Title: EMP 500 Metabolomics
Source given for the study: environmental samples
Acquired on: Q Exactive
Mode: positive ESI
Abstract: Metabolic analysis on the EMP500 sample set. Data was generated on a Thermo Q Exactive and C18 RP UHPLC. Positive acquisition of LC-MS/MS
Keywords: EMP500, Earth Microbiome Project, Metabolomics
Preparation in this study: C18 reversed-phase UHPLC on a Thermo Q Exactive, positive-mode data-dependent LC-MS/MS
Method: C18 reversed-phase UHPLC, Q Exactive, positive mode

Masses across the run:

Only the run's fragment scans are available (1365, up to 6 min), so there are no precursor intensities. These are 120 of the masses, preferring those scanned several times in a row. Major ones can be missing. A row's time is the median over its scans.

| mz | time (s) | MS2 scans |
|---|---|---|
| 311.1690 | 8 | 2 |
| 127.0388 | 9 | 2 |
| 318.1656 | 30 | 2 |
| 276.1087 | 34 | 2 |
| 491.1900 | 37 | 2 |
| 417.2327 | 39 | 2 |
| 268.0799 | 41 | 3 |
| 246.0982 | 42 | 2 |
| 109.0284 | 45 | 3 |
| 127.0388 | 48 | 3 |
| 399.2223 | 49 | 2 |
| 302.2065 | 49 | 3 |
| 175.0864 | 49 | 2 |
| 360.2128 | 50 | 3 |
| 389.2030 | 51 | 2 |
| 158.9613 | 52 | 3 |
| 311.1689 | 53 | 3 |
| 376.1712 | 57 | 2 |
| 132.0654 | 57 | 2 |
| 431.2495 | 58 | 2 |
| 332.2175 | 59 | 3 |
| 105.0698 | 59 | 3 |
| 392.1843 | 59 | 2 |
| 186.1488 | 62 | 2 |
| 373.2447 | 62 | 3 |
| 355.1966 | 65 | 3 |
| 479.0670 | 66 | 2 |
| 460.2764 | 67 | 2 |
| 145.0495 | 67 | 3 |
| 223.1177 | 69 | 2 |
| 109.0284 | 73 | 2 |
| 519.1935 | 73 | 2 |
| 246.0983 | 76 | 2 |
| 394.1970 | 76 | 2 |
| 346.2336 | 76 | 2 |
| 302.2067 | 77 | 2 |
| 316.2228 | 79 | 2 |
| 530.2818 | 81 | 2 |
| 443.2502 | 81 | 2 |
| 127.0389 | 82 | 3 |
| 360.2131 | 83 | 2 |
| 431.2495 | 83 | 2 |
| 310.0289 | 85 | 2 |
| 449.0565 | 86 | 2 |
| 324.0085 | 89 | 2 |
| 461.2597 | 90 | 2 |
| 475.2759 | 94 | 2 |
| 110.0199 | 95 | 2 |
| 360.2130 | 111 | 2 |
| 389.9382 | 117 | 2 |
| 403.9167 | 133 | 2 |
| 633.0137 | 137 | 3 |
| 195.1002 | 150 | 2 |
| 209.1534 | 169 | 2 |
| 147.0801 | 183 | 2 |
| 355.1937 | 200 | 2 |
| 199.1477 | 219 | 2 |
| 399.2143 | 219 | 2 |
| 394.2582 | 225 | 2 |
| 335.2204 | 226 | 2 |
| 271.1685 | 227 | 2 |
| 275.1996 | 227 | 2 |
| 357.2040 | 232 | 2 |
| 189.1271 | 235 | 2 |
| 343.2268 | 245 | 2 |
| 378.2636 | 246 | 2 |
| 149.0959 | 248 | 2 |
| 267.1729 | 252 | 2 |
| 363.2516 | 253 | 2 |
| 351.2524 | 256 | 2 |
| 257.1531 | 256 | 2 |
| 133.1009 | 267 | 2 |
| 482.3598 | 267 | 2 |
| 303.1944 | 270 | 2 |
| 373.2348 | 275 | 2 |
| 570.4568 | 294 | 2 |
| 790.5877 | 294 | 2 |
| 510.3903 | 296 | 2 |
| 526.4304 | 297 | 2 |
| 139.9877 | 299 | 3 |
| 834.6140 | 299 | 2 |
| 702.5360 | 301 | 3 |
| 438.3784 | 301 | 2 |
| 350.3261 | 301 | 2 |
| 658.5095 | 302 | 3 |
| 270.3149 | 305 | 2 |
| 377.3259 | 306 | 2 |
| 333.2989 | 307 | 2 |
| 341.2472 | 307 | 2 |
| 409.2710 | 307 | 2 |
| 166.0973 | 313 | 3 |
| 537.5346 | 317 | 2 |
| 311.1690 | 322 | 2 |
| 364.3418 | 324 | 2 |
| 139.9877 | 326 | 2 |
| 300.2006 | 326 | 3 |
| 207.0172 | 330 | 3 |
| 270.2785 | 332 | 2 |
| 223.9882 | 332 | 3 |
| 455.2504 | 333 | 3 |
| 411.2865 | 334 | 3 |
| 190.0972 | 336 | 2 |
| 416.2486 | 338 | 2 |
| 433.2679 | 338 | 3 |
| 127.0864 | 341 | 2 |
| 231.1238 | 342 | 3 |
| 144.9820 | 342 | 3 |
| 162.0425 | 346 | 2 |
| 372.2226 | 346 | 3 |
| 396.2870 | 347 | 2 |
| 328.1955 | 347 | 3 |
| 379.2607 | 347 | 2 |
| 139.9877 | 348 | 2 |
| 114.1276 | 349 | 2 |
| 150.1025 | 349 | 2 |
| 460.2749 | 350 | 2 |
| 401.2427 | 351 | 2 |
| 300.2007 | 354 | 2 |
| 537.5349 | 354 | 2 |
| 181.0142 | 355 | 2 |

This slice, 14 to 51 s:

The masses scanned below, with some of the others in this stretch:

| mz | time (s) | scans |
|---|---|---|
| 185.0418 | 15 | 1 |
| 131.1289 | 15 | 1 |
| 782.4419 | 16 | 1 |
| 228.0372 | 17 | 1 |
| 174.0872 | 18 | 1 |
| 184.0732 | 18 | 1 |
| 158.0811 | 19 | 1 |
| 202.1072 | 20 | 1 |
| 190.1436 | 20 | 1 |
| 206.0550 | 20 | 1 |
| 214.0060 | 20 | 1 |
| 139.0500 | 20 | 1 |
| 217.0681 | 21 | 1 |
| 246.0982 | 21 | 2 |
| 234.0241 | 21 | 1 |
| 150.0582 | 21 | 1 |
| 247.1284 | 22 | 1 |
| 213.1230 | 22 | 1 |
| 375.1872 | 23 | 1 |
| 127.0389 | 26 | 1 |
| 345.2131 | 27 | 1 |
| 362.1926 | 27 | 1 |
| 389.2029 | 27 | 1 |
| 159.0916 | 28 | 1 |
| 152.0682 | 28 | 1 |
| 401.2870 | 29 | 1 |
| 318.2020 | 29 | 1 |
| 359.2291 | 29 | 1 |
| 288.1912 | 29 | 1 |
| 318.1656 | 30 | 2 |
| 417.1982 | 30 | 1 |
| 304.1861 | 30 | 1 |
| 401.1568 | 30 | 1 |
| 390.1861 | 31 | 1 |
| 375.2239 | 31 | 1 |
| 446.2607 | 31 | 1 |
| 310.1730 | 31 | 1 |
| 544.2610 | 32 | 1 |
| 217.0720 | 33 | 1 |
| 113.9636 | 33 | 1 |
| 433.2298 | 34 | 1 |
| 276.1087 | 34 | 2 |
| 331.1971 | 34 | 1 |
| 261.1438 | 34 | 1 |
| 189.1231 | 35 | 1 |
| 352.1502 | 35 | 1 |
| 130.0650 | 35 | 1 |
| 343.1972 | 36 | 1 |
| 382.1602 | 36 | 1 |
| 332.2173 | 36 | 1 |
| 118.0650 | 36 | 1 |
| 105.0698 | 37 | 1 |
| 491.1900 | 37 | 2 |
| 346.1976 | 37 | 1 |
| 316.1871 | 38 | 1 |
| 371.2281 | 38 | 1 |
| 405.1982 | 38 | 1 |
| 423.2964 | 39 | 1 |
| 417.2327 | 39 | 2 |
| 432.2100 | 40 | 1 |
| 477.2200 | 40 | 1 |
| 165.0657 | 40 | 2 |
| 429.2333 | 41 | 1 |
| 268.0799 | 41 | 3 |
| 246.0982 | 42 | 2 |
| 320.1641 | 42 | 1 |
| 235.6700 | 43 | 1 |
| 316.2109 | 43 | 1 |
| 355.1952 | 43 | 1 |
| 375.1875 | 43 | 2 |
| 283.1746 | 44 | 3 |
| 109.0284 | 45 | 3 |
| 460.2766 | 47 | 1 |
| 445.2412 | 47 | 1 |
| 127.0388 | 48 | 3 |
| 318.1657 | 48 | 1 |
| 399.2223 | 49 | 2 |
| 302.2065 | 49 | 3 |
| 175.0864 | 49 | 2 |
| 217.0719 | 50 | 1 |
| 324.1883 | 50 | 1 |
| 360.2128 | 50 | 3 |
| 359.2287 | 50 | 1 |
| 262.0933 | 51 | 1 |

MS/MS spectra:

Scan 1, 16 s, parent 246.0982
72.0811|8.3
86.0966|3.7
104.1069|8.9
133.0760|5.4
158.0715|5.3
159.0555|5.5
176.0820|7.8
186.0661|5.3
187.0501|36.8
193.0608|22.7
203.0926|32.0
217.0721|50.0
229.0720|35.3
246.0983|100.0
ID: Tentatively N=C1NC(=O)C(=C2CCNC(=O)c3[nH]ccc32)N1 (C11H11N5O2, [M+H]+).
Possible structures for C11H11N5O2 [M+H]+ (probability):
- N=C1NC(=O)C(=C2CCNC(=O)c3[nH]ccc32)N1: 0.58
- NC1=NC(=C2CNC(=O)c3[nH]ccc3C2)C(=O)N1: 0.06
- other: 0.36
Assigned peaks:
- 246.0983 = C11H12N5O2+ precursor
- 229.0720 = C11H9N4O2+ (NH3 lost)
- 217.0721 = C10H9N4O2+ (CH3N lost)
- 203.0926 = C10H11N4O+ (HNCO lost)
- 187.0501 = C10H7N2O2+ (CH5N3 lost)
- 186.0661 = C10H8N3O+ (CH4N2O lost)
- 176.0820 = C9H10N3O+ (C2H2N2O lost)
- 159.0555 = C9H7N2O+ (C2H5N3O lost)
- 158.0715 = C9H8N3+ (C2H4N2O2 lost)
- 133.0760 = C8H9N2+

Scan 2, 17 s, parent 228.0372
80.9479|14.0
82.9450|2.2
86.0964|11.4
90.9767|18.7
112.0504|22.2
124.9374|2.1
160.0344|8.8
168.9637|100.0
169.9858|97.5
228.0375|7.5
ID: Likely inorganic or metal-containing ion.

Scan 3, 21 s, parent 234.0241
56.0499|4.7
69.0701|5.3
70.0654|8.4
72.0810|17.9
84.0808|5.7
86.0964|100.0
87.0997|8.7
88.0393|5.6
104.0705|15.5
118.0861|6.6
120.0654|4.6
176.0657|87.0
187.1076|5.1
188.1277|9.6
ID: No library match. No confident formula. By mass alone: 88.0393 C3H6NO2+.

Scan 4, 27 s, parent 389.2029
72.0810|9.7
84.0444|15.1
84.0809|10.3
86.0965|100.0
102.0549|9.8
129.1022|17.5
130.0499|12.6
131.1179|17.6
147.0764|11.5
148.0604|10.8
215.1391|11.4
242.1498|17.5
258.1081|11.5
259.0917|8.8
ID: Likely formula C16H28N4O7 ([M+H]+, ion C16H29N4O7+).
Possible structures for C16H28N4O7 [M+H]+ (probability):
- Ile-Gln-Glu, CCC(C)C(N)C(=O)NC(CCC(N)=O)C(=O)NC(CCC(=O)O)C(=O)O: 0.17
- Leu-Gln-Glu, CC(C)CC(N)C(=O)NC(CCC(N)=O)C(=O)NC(CCC(=O)O)C(=O)O: 0.11
- other: 0.72
Assigned peaks:
- 259.0917 = C10H15N2O6+
- 258.1081 = C10H16N3O5+
- 242.1498 = C11H20N3O3+
- 215.1391 = C10H19N2O3+
- 148.0604 = C5H10NO4+
- 147.0764 = C5H11N2O3+
- 131.1179 = C6H15N2O+
- 130.0499 = C5H8NO3+
- 129.1022 = C6H13N2O+
- 102.0549 = C4H8NO2+
- 86.0965 = C5H12N+
- 84.0809 = C5H10N+
- 84.0444 = C4H6NO+
- 72.0810 = C4H10N+

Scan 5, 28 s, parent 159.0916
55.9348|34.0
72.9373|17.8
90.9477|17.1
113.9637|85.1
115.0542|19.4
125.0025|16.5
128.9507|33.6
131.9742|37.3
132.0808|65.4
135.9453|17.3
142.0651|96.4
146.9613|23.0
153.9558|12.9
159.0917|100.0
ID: Composition C10H11N2+; not identified further. Some main peaks are unassigned, so the spectrum may be mixed.

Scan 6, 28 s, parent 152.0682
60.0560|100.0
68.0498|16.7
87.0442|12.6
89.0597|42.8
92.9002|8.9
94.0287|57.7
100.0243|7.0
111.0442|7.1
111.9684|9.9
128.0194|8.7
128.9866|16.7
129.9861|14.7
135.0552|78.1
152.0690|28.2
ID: Likely formula C6H11NO2 ([M+Na]+, ion C6H11NNaO2+). This ion alone may not settle the call.
Assigned peaks:
- 152.0690 = C6H11NNaO2+ precursor
- 111.0442 = C6H7O2+
- 89.0597 = C4H9O2+ (C2H2NNa lost)
- 87.0442 = C4H7O2+ (C2H4NNa lost)
- 68.0498 = C4H6N+ (C2H5NaO2 lost)

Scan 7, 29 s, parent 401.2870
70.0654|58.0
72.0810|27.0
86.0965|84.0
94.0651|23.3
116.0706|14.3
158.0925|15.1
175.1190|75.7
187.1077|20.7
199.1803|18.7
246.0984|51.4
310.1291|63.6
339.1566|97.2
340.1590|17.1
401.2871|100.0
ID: Ion formula probably C18H37N6O4+.
Assigned peaks:
- 401.2871 = C18H37N6O4+ precursor
- 199.1803 = C11H23N2O+
- 187.1077 = C8H15N2O3+
- 175.1190 = C6H15N4O2+
- 158.0925 = C6H12N3O2+
- 116.0706 = C5H10NO2+
- 94.0651 = C6H8N+
- 86.0965 = C5H12N+
- 72.0810 = C4H10N+
- 70.0654 = C4H8N+

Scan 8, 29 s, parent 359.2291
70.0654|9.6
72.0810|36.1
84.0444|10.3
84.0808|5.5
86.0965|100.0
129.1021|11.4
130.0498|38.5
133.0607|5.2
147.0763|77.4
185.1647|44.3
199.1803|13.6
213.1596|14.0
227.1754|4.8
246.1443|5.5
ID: Likely formula C16H30N4O5 ([M+H]+, ion C16H31N4O5+).
Possible structures for C16H30N4O5 [M+H]+ (probability):
- Val-Leu-Gln, CC(C)CC(NC(=O)C(N)C(C)C)C(=O)NC(CCC(N)=O)C(=O)O: 0.21
- Val-Ile-Gln, CCC(C)C(NC(=O)C(N)C(C)C)C(=O)NC(CCC(N)=O)C(=O)O: 0.12
- other: 0.67
Assigned peaks:
- 246.1443 = C10H20N3O4+
- 227.1754 = C12H23N2O2+
- 213.1596 = C11H21N2O2+
- 199.1803 = C11H23N2O+
- 185.1647 = C10H21N2O+
- 147.0763 = C5H11N2O3+
- 133.0607 = C4H9N2O3+
- 130.0498 = C5H8NO3+
- 129.1021 = C6H13N2O+
- 86.0965 = C5H12N+
- 84.0808 = C5H10N+
- 84.0444 = C4H6NO+
- 72.0810 = C4H10N+
- 70.0654 = C4H8N+

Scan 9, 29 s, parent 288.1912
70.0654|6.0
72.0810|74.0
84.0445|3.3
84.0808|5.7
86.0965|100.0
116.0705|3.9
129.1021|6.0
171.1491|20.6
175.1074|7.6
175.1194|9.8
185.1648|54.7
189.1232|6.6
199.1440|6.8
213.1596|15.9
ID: Tentatively Ile-Val-Gly, CCC(C)C(N)C(=O)NC(C(=O)NCC(=O)O)C(C)C or a related isomer (C13H25N3O4, [M+H]+).
Possible structures for C13H25N3O4 [M+H]+ (probability):
- Ile-Val-Gly, CCC(C)C(N)C(=O)NC(C(=O)NCC(=O)O)C(C)C: 0.43
- Val-Ile-Gly, CCC(C)C(NC(=O)C(N)C(C)C)C(=O)NCC(=O)O: 0.04
- other: 0.53
Assigned peaks:
- 213.1596 = C11H21N2O2+ (C2H5NO2 lost)
- 199.1440 = C10H19N2O2+ (C3H7NO2 lost)
- 189.1232 = C8H17N2O3+ (C5H9NO lost)
- 185.1648 = C10H21N2O+
- 175.1074 = C7H15N2O3+
- 171.1491 = C9H19N2O+
- 129.1021 = C6H13N2O+
- 86.0965 = C5H12N+
- 84.0808 = C5H10N+
- 72.0810 = C4H10N+
- 70.0654 = C4H8N+

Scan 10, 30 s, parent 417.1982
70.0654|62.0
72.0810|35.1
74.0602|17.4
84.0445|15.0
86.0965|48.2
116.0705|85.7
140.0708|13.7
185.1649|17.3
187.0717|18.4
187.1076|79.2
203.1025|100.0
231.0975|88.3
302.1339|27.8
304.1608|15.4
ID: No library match. No confident formula. By mass alone: 140.0708 C7H10NO2+, 116.0705 C5H10NO2+, 86.0965 C5H12N+, 84.0445 C4H6NO+, 74.0602 C3H8NO+, 72.0810 C4H10N+, 70.0654 C4H8N+. Possible markers: 86.0965 (leucine or isoleucine immonium), 84.0445 (glutamate or glutamine fragment), 70.0654 (proline immonium).

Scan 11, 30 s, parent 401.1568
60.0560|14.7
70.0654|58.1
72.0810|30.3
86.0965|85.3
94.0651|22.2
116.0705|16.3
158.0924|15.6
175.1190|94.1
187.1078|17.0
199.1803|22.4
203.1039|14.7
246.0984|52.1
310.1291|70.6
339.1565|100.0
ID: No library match. No confident formula. By mass alone: 116.0705 C5H10NO2+, 94.0651 C6H8N+, 86.0965 C5H12N+, 72.0810 C4H10N+, 70.0654 C4H8N+. Possible markers: 86.0965 (leucine or isoleucine immonium), 70.0654 (proline immonium).

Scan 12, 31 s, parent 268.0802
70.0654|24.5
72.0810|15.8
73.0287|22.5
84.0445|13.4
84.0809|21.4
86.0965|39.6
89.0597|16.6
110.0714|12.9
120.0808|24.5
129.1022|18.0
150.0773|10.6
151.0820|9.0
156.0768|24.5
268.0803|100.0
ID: Composition C11H11N5NaO2+; not identified further. This ion alone may not settle the call.

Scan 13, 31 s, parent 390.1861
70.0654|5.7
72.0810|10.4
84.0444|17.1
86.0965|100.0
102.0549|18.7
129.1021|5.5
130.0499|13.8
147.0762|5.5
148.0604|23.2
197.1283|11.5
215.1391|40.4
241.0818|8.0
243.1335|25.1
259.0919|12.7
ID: Tentatively Leu-Glu-Glu, CC(C)CC(N)C(=O)NC(CCC(=O)O)C(=O)NC(CCC(=O)O)C(=O)O or a related isomer (C16H27N3O8, [M+H]+).
Possible structures for C16H27N3O8 [M+H]+ (probability):
- Leu-Glu-Glu, CC(C)CC(N)C(=O)NC(CCC(=O)O)C(=O)NC(CCC(=O)O)C(=O)O: 0.40
- Ile-Glu-Glu, CCC(C)C(N)C(=O)NC(CCC(=O)O)C(=O)NC(CCC(=O)O)C(=O)O: 0.06
- other: 0.54
Assigned peaks:
- 259.0919 = C10H15N2O6+
- 243.1335 = C11H19N2O4+
- 241.0818 = C10H13N2O5+
- 215.1391 = C10H19N2O3+
- 197.1283 = C10H17N2O2+
- 148.0604 = C5H10NO4+
- 147.0762 = C5H11N2O3+
- 130.0499 = C5H8NO3+
- 129.1021 = C6H13N2O+
- 102.0549 = C4H8NO2+
- 86.0965 = C5H12N+
- 84.0444 = C4H6NO+
- 72.0810 = C4H10N+
- 70.0654 = C4H8N+

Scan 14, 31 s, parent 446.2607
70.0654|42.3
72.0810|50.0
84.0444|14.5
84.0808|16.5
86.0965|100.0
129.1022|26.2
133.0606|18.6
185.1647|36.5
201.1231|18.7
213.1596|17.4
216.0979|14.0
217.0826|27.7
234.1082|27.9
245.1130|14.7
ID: Ion formula probably C19H36N5O7+.
Possible structures for C19H35N5O7 [M+H]+ (probability):
- CC(C)CC(N)C(=O)NC(C(=O)NC(CCN)C(=O)NC(CC(=O)O)C(=O)O)C(C)C: 0.08
- CCC(C)C(N)C(=O)NC(C(=O)NC(C(=O)NC(CC(N)=O)C(=O)O)C(C)O)C(C)C (in silico): 0.03
- other: 0.89
Assigned peaks:
- 245.1130 = C10H17N2O5+
- 234.1082 = C8H16N3O5+
- 217.0826 = C8H13N2O5+
- 216.0979 = C8H14N3O4+
- 213.1596 = C11H21N2O2+
- 201.1231 = C9H17N2O3+
- 185.1647 = C10H21N2O+
- 133.0606 = C4H9N2O3+
- 129.1022 = C6H13N2O+
- 86.0965 = C5H12N+
- 84.0808 = C5H10N+
- 84.0444 = C4H6NO+
- 72.0810 = C4H10N+
- 70.0654 = C4H8N+

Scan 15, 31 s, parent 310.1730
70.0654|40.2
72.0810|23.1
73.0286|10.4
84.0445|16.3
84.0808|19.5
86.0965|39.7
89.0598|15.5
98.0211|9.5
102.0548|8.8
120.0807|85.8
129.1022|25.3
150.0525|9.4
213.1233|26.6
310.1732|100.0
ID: Elutes with scan 9, and together they fit one molecule, C13H25N3O4, as [M+H]+ there and [M+Na]+ here. Going by this scan only: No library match. No confident formula. By mass alone: 102.0548 C4H8NO2+, 89.0598 C4H9O2+, 86.0965 C5H12N+, 84.0808 C5H10N+, 84.0445 C4H6NO+, 73.0286 C3H5O2+, 72.0810 C4H10N+, 70.0654 C4H8N+. Possible markers: 89.0598 (polyethylene glycol unit), 86.0965 (leucine or isoleucine immonium), 84.0808 (lysine or pipecolate immonium).

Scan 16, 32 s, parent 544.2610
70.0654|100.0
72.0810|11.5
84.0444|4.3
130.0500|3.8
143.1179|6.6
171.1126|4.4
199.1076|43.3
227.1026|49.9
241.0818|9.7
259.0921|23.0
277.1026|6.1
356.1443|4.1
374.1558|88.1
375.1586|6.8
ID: Tentatively CC(NC(=O)C(N)C(C)C)C(=O)N1CCCC1C(=O)NC(CCC(=O)O)C(=O)NC(CCC(=O)O)C(=O)O or a related isomer (C23H37N5O10, [M+H]+).
Assigned peaks:
- 374.1558 = C15H24N3O8+
- 356.1443 = C15H22N3O7+
- 259.0921 = C10H15N2O6+
- 241.0818 = C10H13N2O5+
- 227.1026 = C10H15N2O4+
- 199.1076 = C9H15N2O3+
- 171.1126 = C8H15N2O2+
- 143.1179 = C7H15N2O+
- 84.0444 = C4H6NO+
- 72.0810 = C4H10N+
- 70.0654 = C4H8N+

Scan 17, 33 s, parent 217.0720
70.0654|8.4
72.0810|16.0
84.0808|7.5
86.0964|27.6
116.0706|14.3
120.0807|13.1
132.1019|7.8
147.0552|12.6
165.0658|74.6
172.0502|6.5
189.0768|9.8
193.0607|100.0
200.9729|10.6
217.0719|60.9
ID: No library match. No confident formula. By mass alone: 120.0807 C8H10N+, 116.0706 C5H10NO2+, 86.0964 C5H12N+, 84.0808 C5H10N+, 72.0810 C4H10N+, 70.0654 C4H8N+. Possible markers: 86.0964 (leucine or isoleucine immonium).

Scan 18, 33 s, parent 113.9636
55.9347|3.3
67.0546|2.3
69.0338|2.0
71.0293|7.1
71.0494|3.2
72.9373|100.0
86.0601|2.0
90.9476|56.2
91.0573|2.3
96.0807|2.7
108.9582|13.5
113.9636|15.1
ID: Probably not a sample metabolite as such: iron adduct ion, FeC2H4NO+.

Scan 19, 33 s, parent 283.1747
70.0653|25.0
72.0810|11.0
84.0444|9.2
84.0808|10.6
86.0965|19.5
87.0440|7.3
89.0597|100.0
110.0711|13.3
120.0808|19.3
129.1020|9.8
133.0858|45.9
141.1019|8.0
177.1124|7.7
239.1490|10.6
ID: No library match. Tentative formulas, best first: C13H23N4O3+, score 0.11. By mass alone: 120.0808 C8H10N+, 89.0597 C4H9O2+, 86.0965 C5H12N+, 84.0808 C5H10N+, 84.0444 C4H6NO+, 72.0810 C4H10N+, 70.0653 C4H8N+. Possible markers: 120.0808 (phenylalanine immonium), 89.0597 (polyethylene glycol unit), 86.0965 (leucine or isoleucine immonium).

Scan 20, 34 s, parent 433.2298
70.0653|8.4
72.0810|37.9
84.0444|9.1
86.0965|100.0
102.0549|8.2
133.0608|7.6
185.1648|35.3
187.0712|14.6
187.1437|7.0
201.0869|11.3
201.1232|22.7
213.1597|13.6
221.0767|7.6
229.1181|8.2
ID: Ion formula probably C18H33N4O8+. This ion alone may not settle the call.
Assigned peaks:
- 229.1181 = C10H17N2O4+
- 221.0767 = C7H13N2O6+
- 213.1597 = C11H21N2O2+
- 201.1232 = C9H17N2O3+
- 201.0869 = C8H13N2O4+
- 187.1437 = C9H19N2O2+
- 187.0712 = C7H11N2O4+
- 185.1648 = C10H21N2O+
- 133.0608 = C4H9N2O3+
- 102.0549 = C4H8NO2+
- 86.0965 = C5H12N+
- 84.0444 = C4H6NO+
- 72.0810 = C4H10N+
- 70.0653 = C4H8N+

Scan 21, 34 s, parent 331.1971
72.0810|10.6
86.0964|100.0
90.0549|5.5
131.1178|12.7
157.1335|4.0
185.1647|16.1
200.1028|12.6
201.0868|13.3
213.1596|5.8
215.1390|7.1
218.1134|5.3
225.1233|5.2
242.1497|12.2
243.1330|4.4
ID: Tentatively Leu-Gln-Ala, CC(C)CC(N)C(=O)NC(CCC(N)=O)C(=O)NC(C)C(=O)O or a related isomer (C14H26N4O5, [M+H]+).
Assigned peaks:
- 243.1330 = C11H19N2O4+ (C3H8N2O lost)
- 242.1497 = C11H20N3O3+ (C3H7NO2 lost)
- 225.1233 = C11H17N2O3+
- 218.1134 = C8H16N3O4+
- 215.1390 = C10H19N2O3+
- 213.1596 = C11H21N2O2+
- 201.0868 = C8H13N2O4+
- 200.1028 = C8H14N3O3+
- 185.1647 = C10H21N2O+
- 131.1178 = C6H15N2O+
- 90.0549 = C3H8NO2+
- 86.0964 = C5H12N+
- 72.0810 = C4H10N+

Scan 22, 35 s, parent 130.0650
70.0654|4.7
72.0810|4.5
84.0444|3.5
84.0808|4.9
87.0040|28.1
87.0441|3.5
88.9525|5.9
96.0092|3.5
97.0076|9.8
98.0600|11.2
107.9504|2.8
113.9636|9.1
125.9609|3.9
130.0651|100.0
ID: Ion formula probably C9H8N+. This spectrum alone may not be enough to confirm it.

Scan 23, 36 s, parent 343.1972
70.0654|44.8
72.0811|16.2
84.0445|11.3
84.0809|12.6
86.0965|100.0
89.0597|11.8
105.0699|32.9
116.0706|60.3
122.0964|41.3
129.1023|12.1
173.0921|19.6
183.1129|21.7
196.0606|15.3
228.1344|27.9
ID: Tentatively Leu-Asn-Pro, CC(C)CC(N)C(=O)NC(CC(N)=O)C(=O)N1CCCC1C(=O)O or a related isomer (C15H26N4O5, [M+H]+).
Possible structures for C15H26N4O5 [M+H]+ (probability):
- Leu-Asn-Pro, CC(C)CC(N)C(=O)NC(CC(N)=O)C(=O)N1CCCC1C(=O)O: 0.11
- Ile-Asn-Pro, CCC(C)C(N)C(=O)NC(CC(N)=O)C(=O)N1CCCC1C(=O)O: 0.06
- other: 0.83
Assigned peaks:
- 228.1344 = C10H18N3O3+
- 196.0606 = C9H10NO4+
- 183.1129 = C9H15N2O2+
- 173.0921 = C7H13N2O3+
- 129.1023 = C6H13N2O+
- 122.0964 = C8H12N+
- 116.0706 = C5H10NO2+
- 105.0699 = C8H9+
- 89.0597 = C4H9O2+
- 86.0965 = C5H12N+
- 84.0809 = C5H10N+
- 84.0445 = C4H6NO+
- 72.0811 = C4H10N+
- 70.0654 = C4H8N+

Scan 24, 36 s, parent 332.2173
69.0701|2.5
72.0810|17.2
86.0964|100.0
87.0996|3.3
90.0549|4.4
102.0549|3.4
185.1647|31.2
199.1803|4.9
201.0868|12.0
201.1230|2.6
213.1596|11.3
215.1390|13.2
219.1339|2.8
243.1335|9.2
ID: Tentatively Leu-Val-Thr, CC(C)CC(N)C(=O)NC(C(=O)NC(C(=O)O)C(C)O)C(C)C or a related isomer (C15H29N3O5, [M+H]+).
Possible structures for C15H29N3O5 [M+H]+ (probability):
- Leu-Val-Thr, CC(C)CC(N)C(=O)NC(C(=O)NC(C(=O)O)C(C)O)C(C)C: 0.09
- Val-Leu-Thr, CC(C)CC(NC(=O)C(N)C(C)C)C(=O)NC(C(=O)O)C(C)O: 0.05
- Ile-Val-Thr, CCC(C)C(N)C(=O)NC(C(=O)NC(C(=O)O)C(C)O)C(C)C: 0.04
- other: 0.82
Assigned peaks:
- 243.1335 = C11H19N2O4+ (C4H11NO lost)
- 215.1390 = C10H19N2O3+
- 213.1596 = C11H21N2O2+
- 201.0868 = C8H13N2O4+
- 199.1803 = C11H23N2O+
- 185.1647 = C10H21N2O+
- 90.0549 = C3H8NO2+
- 86.0964 = C5H12N+
- 72.0810 = C4H10N+

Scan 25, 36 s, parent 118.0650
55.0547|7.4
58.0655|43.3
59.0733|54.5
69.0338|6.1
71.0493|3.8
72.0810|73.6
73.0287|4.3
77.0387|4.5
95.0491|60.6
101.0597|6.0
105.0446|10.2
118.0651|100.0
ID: Composition C8H8N+; not identified further.

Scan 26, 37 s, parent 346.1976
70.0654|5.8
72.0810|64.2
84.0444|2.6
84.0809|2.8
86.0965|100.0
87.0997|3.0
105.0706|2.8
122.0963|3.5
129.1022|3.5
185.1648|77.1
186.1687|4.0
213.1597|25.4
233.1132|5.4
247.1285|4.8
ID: Likely formula C15H27N3O6 ([M+H]+, ion C15H28N3O6+).
Possible structures for C15H27N3O6 [M+H]+ (probability):
- Val-Leu-Asp, CC(C)CC(NC(=O)C(N)C(C)C)C(=O)NC(CC(=O)O)C(=O)O: 0.11
- Val-Ile-Asp, CCC(C)C(NC(=O)C(N)C(C)C)C(=O)NC(CC(=O)O)C(=O)O: 0.05
- Leu-Val-Asp, CC(C)CC(N)C(=O)NC(C(=O)NC(CC(=O)O)C(=O)O)C(C)C: 0.03
- other: 0.81
Assigned peaks:
- 247.1285 = C10H19N2O5+ (C5H9NO lost)
- 233.1132 = C9H17N2O5+
- 213.1597 = C11H21N2O2+
- 185.1648 = C10H21N2O+
- 86.0965 = C5H12N+
- 72.0810 = C4H10N+
- 70.0654 = C4H8N+

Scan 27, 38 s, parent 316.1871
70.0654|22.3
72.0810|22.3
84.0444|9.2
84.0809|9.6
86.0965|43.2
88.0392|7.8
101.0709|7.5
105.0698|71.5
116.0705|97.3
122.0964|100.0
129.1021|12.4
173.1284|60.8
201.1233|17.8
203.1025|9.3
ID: Likely formula C14H25N3O5 ([M+H]+, ion C14H26N3O5+).
Possible structures for C14H25N3O5 [M+H]+ (probability):
- Ile-Ser-Pro, CCC(C)C(N)C(=O)NC(CO)C(=O)N1CCCC1C(=O)O: 0.18
- other: 0.82
Assigned peaks:
- 203.1025 = C8H15N2O4+
- 201.1233 = C9H17N2O3+
- 173.1284 = C8H17N2O2+
- 129.1021 = C6H13N2O+
- 122.0964 = C8H12N+
- 116.0705 = C5H10NO2+
- 105.0698 = C8H9+
- 101.0709 = C4H9N2O+
- 88.0392 = C3H6NO2+
- 86.0965 = C5H12N+
- 84.0809 = C5H10N+
- 84.0444 = C4H6NO+
- 72.0810 = C4H10N+
- 70.0654 = C4H8N+

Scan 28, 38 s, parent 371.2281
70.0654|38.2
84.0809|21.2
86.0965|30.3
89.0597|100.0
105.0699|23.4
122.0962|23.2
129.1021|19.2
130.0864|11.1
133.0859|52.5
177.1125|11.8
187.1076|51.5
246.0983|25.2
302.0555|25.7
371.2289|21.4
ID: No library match. Tentative formulas, best first: C17H31N4O5+, score 0.28. By mass alone: 130.0864 C6H12NO2+, 122.0962 C8H12N+, 105.0699 C8H9+, 89.0597 C4H9O2+, 86.0965 C5H12N+, 84.0809 C5H10N+, 70.0654 C4H8N+. Possible markers: 89.0597 (polyethylene glycol unit), 86.0965 (leucine or isoleucine immonium), 84.0809 (lysine or pipecolate immonium).

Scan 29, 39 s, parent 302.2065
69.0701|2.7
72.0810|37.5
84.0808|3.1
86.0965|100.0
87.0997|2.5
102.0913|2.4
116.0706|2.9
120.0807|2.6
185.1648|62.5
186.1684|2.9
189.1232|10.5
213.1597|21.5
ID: Tentatively Ile-Val-Ala, CCC(C)C(N)C(=O)NC(C(=O)NC(C)C(=O)O)C(C)C or a related isomer (C14H27N3O4, [M+H]+).
Possible structures for C14H27N3O4 [M+H]+ (probability):
- Ile-Val-Ala, CCC(C)C(N)C(=O)NC(C(=O)NC(C)C(=O)O)C(C)C: 0.21
- Val-Ile-Ala, CCC(C)C(NC(=O)C(N)C(C)C)C(=O)NC(C)C(=O)O: 0.04
- Leu-Val-Ala, CC(C)CC(N)C(=O)NC(C(=O)NC(C)C(=O)O)C(C)C: 0.03
- other: 0.72
Assigned peaks:
- 213.1597 = C11H21N2O2+ (C3H7NO2 lost)
- 189.1232 = C8H17N2O3+
- 185.1648 = C10H21N2O+
- 86.0965 = C5H12N+
- 72.0810 = C4H10N+

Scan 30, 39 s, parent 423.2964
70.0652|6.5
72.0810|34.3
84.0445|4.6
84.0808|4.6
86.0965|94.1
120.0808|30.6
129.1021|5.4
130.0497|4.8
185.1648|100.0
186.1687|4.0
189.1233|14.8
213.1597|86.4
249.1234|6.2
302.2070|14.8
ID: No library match. Tentative formulas, best first: C22H39N4O4+, score 0.25. By mass alone: 120.0808 C8H10N+, 86.0965 C5H12N+, 72.0810 C4H10N+, 70.0652 C4H8N+. Possible markers: 120.0808 (phenylalanine immonium), 86.0965 (leucine or isoleucine immonium).

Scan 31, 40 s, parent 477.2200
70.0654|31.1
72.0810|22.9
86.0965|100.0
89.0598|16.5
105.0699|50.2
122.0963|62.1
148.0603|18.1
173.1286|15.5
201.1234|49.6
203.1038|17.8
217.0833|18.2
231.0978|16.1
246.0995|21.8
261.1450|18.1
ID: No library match. No confident formula. By mass alone: 122.0963 C8H12N+, 105.0699 C8H9+, 89.0598 C4H9O2+, 86.0965 C5H12N+, 72.0810 C4H10N+, 70.0654 C4H8N+. Possible markers: 89.0598 (polyethylene glycol unit), 86.0965 (leucine or isoleucine immonium), 70.0654 (proline immonium).

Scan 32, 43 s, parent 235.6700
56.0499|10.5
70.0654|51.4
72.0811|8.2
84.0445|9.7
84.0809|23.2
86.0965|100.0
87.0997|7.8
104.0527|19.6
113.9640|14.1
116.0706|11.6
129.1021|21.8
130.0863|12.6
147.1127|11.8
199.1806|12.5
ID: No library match. No confident formula.

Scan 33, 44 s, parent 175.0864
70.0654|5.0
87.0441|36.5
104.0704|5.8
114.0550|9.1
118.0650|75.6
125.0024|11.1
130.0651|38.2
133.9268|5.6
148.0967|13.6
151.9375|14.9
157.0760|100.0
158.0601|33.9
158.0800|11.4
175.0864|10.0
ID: Likely formula C10H10N2O ([M+H]+, ion C10H11N2O+). A better scan would help confirm this.
Possible structures for C10H10N2O [M+H]+ (probability):
- Cc1cc(=O)[nH]c2cc(N)ccc12: 0.14
- other: 0.86
Assigned peaks:
- 175.0864 = C10H11N2O+ precursor
- 158.0601 = C10H8NO+ (NH3 lost)
- 157.0760 = C10H9N2+ (H2O lost)
- 130.0651 = C9H8N+ (CH3NO lost)
- 118.0650 = C8H8N+ (C2H3NO lost)
- 70.0654 = C4H8N+

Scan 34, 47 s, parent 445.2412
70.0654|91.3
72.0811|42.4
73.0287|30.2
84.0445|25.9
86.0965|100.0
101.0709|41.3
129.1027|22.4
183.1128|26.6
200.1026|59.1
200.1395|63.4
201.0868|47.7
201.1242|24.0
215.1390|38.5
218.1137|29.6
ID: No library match. No confident formula. By mass alone: 129.1027 C6H13N2O+, 101.0709 C4H9N2O+, 86.0965 C5H12N+, 84.0445 C4H6NO+, 73.0287 C3H5O2+, 72.0811 C4H10N+, 70.0654 C4H8N+. Possible markers: 86.0965 (leucine or isoleucine immonium), 84.0445 (glutamate or glutamine fragment), 70.0654 (proline immonium).

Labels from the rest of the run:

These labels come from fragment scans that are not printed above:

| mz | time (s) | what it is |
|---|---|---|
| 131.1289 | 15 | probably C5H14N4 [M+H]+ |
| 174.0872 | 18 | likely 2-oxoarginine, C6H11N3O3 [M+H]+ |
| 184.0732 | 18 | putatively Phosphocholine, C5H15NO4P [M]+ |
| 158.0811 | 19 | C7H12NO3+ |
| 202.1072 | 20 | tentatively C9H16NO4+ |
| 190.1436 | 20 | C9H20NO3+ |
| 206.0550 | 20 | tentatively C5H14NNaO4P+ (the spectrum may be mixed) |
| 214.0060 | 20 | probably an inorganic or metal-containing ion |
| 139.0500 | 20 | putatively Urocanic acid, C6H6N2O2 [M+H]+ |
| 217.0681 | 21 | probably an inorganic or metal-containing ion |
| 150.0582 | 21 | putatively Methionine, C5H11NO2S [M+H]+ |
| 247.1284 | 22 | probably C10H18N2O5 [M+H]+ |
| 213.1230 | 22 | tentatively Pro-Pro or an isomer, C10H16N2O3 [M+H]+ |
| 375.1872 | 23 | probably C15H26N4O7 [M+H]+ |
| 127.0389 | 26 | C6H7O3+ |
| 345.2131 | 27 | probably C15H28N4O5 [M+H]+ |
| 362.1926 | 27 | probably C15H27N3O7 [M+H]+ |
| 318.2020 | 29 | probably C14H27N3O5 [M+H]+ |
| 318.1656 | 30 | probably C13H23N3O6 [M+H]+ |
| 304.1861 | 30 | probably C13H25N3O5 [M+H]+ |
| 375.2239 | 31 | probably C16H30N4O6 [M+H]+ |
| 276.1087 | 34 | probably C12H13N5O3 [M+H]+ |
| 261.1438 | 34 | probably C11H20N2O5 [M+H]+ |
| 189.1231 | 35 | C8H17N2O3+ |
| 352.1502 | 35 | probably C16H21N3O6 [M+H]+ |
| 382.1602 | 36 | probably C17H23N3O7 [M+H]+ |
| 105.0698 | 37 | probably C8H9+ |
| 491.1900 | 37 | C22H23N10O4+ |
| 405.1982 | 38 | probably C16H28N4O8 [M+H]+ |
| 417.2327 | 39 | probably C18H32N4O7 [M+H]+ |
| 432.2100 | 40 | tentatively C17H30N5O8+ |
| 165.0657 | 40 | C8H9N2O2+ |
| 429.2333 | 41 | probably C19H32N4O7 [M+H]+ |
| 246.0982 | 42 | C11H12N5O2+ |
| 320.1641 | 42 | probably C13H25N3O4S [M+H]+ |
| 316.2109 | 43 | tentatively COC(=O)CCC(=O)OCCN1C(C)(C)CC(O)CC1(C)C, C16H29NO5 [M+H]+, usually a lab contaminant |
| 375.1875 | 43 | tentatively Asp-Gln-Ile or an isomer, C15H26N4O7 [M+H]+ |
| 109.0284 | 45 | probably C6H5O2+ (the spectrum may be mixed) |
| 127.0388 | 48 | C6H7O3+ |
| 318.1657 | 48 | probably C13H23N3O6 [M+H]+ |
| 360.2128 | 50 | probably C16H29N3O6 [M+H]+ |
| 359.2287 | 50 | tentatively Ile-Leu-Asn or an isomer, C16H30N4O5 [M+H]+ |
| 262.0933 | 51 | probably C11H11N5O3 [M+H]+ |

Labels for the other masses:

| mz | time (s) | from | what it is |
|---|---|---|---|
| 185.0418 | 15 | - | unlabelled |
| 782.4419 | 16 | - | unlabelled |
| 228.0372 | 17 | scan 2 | probably an inorganic or metal-containing ion |
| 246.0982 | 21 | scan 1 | tentatively N=C1NC(=O)C(=C2CCNC(=O)c3[nH]ccc32)N1, C11H11N5O2 [M+H]+ |
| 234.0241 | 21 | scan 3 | unlabelled |
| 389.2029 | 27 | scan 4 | probably C16H28N4O7 [M+H]+ |
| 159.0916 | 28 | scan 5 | probably C10H11N2+ (the spectrum may be mixed) |
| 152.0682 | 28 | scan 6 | probably C6H11NO2 [M+Na]+ |
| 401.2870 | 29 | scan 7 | tentatively C18H37N6O4+ |
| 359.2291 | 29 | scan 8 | probably C16H30N4O5 [M+H]+ |
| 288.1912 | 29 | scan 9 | tentatively Ile-Val-Gly or an isomer, C13H25N3O4 [M+H]+ |
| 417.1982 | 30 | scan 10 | unlabelled |
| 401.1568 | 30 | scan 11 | unlabelled |
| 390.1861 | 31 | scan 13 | tentatively Leu-Glu-Glu or an isomer, C16H27N3O8 [M+H]+ |
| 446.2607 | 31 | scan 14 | tentatively C19H36N5O7+ |
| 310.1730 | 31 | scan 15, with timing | probably [M+Na]+ of the molecule that gives 288.1912 (tentatively Ile-Val-Gly or an isomer) |
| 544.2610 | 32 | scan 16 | tentatively CC(NC(=O)C(N)C(C)C)C(=O)N1CCCC1C(=O)NC(CCC(=O)O)C(=O)NC(CCC(=O)O)C(=O)O or an isomer, C23H37N5O10 [M+H]+ |
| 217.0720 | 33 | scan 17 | unlabelled |
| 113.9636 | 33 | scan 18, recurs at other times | probably an iron adduct ion (perhaps background, or a peak's tail) |
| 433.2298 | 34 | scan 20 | tentatively C18H33N4O8+ |
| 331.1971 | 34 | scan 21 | tentatively Leu-Gln-Ala or an isomer, C14H26N4O5 [M+H]+ |
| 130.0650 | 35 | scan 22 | tentatively C9H8N+ |
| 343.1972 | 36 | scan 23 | tentatively Leu-Asn-Pro or an isomer, C15H26N4O5 [M+H]+ |
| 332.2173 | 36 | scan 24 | tentatively Leu-Val-Thr or an isomer, C15H29N3O5 [M+H]+ |
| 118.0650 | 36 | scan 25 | probably C8H8N+ |
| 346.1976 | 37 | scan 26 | probably C15H27N3O6 [M+H]+ |
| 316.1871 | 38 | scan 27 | probably C14H25N3O5 [M+H]+ |
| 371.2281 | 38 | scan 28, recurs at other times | unlabelled (perhaps background, or a peak's tail) |
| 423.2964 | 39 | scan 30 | unlabelled |
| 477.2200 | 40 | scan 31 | unlabelled |
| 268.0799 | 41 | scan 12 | probably C11H11N5NaO2+ |
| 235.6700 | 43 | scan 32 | unlabelled |
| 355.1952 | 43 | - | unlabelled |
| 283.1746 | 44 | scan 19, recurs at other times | unlabelled (perhaps background, or a peak's tail) |
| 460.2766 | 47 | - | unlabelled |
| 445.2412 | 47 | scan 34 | unlabelled |
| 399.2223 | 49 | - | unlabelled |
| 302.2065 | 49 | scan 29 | tentatively Ile-Val-Ala or an isomer, C14H27N3O4 [M+H]+ |
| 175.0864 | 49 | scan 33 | probably C10H10N2O [M+H]+ |
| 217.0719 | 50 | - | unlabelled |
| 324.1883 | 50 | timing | probably [M+Na]+ of the molecule that gives 302.2065 (tentatively Ile-Val-Ala or an isomer) |

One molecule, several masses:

- At 29 s, 2 masses probably come from one molecule, tentatively Ile-Val-Gly or an isomer (C13H25N3O4): 288.1912 [M+H]+ and 310.1730 [M+Na]+.
- At 49 s, 2 masses probably come from one molecule, tentatively Ile-Val-Ala or an isomer (C14H27N3O4): 302.2065 [M+H]+ and 324.1883 [M+Na]+.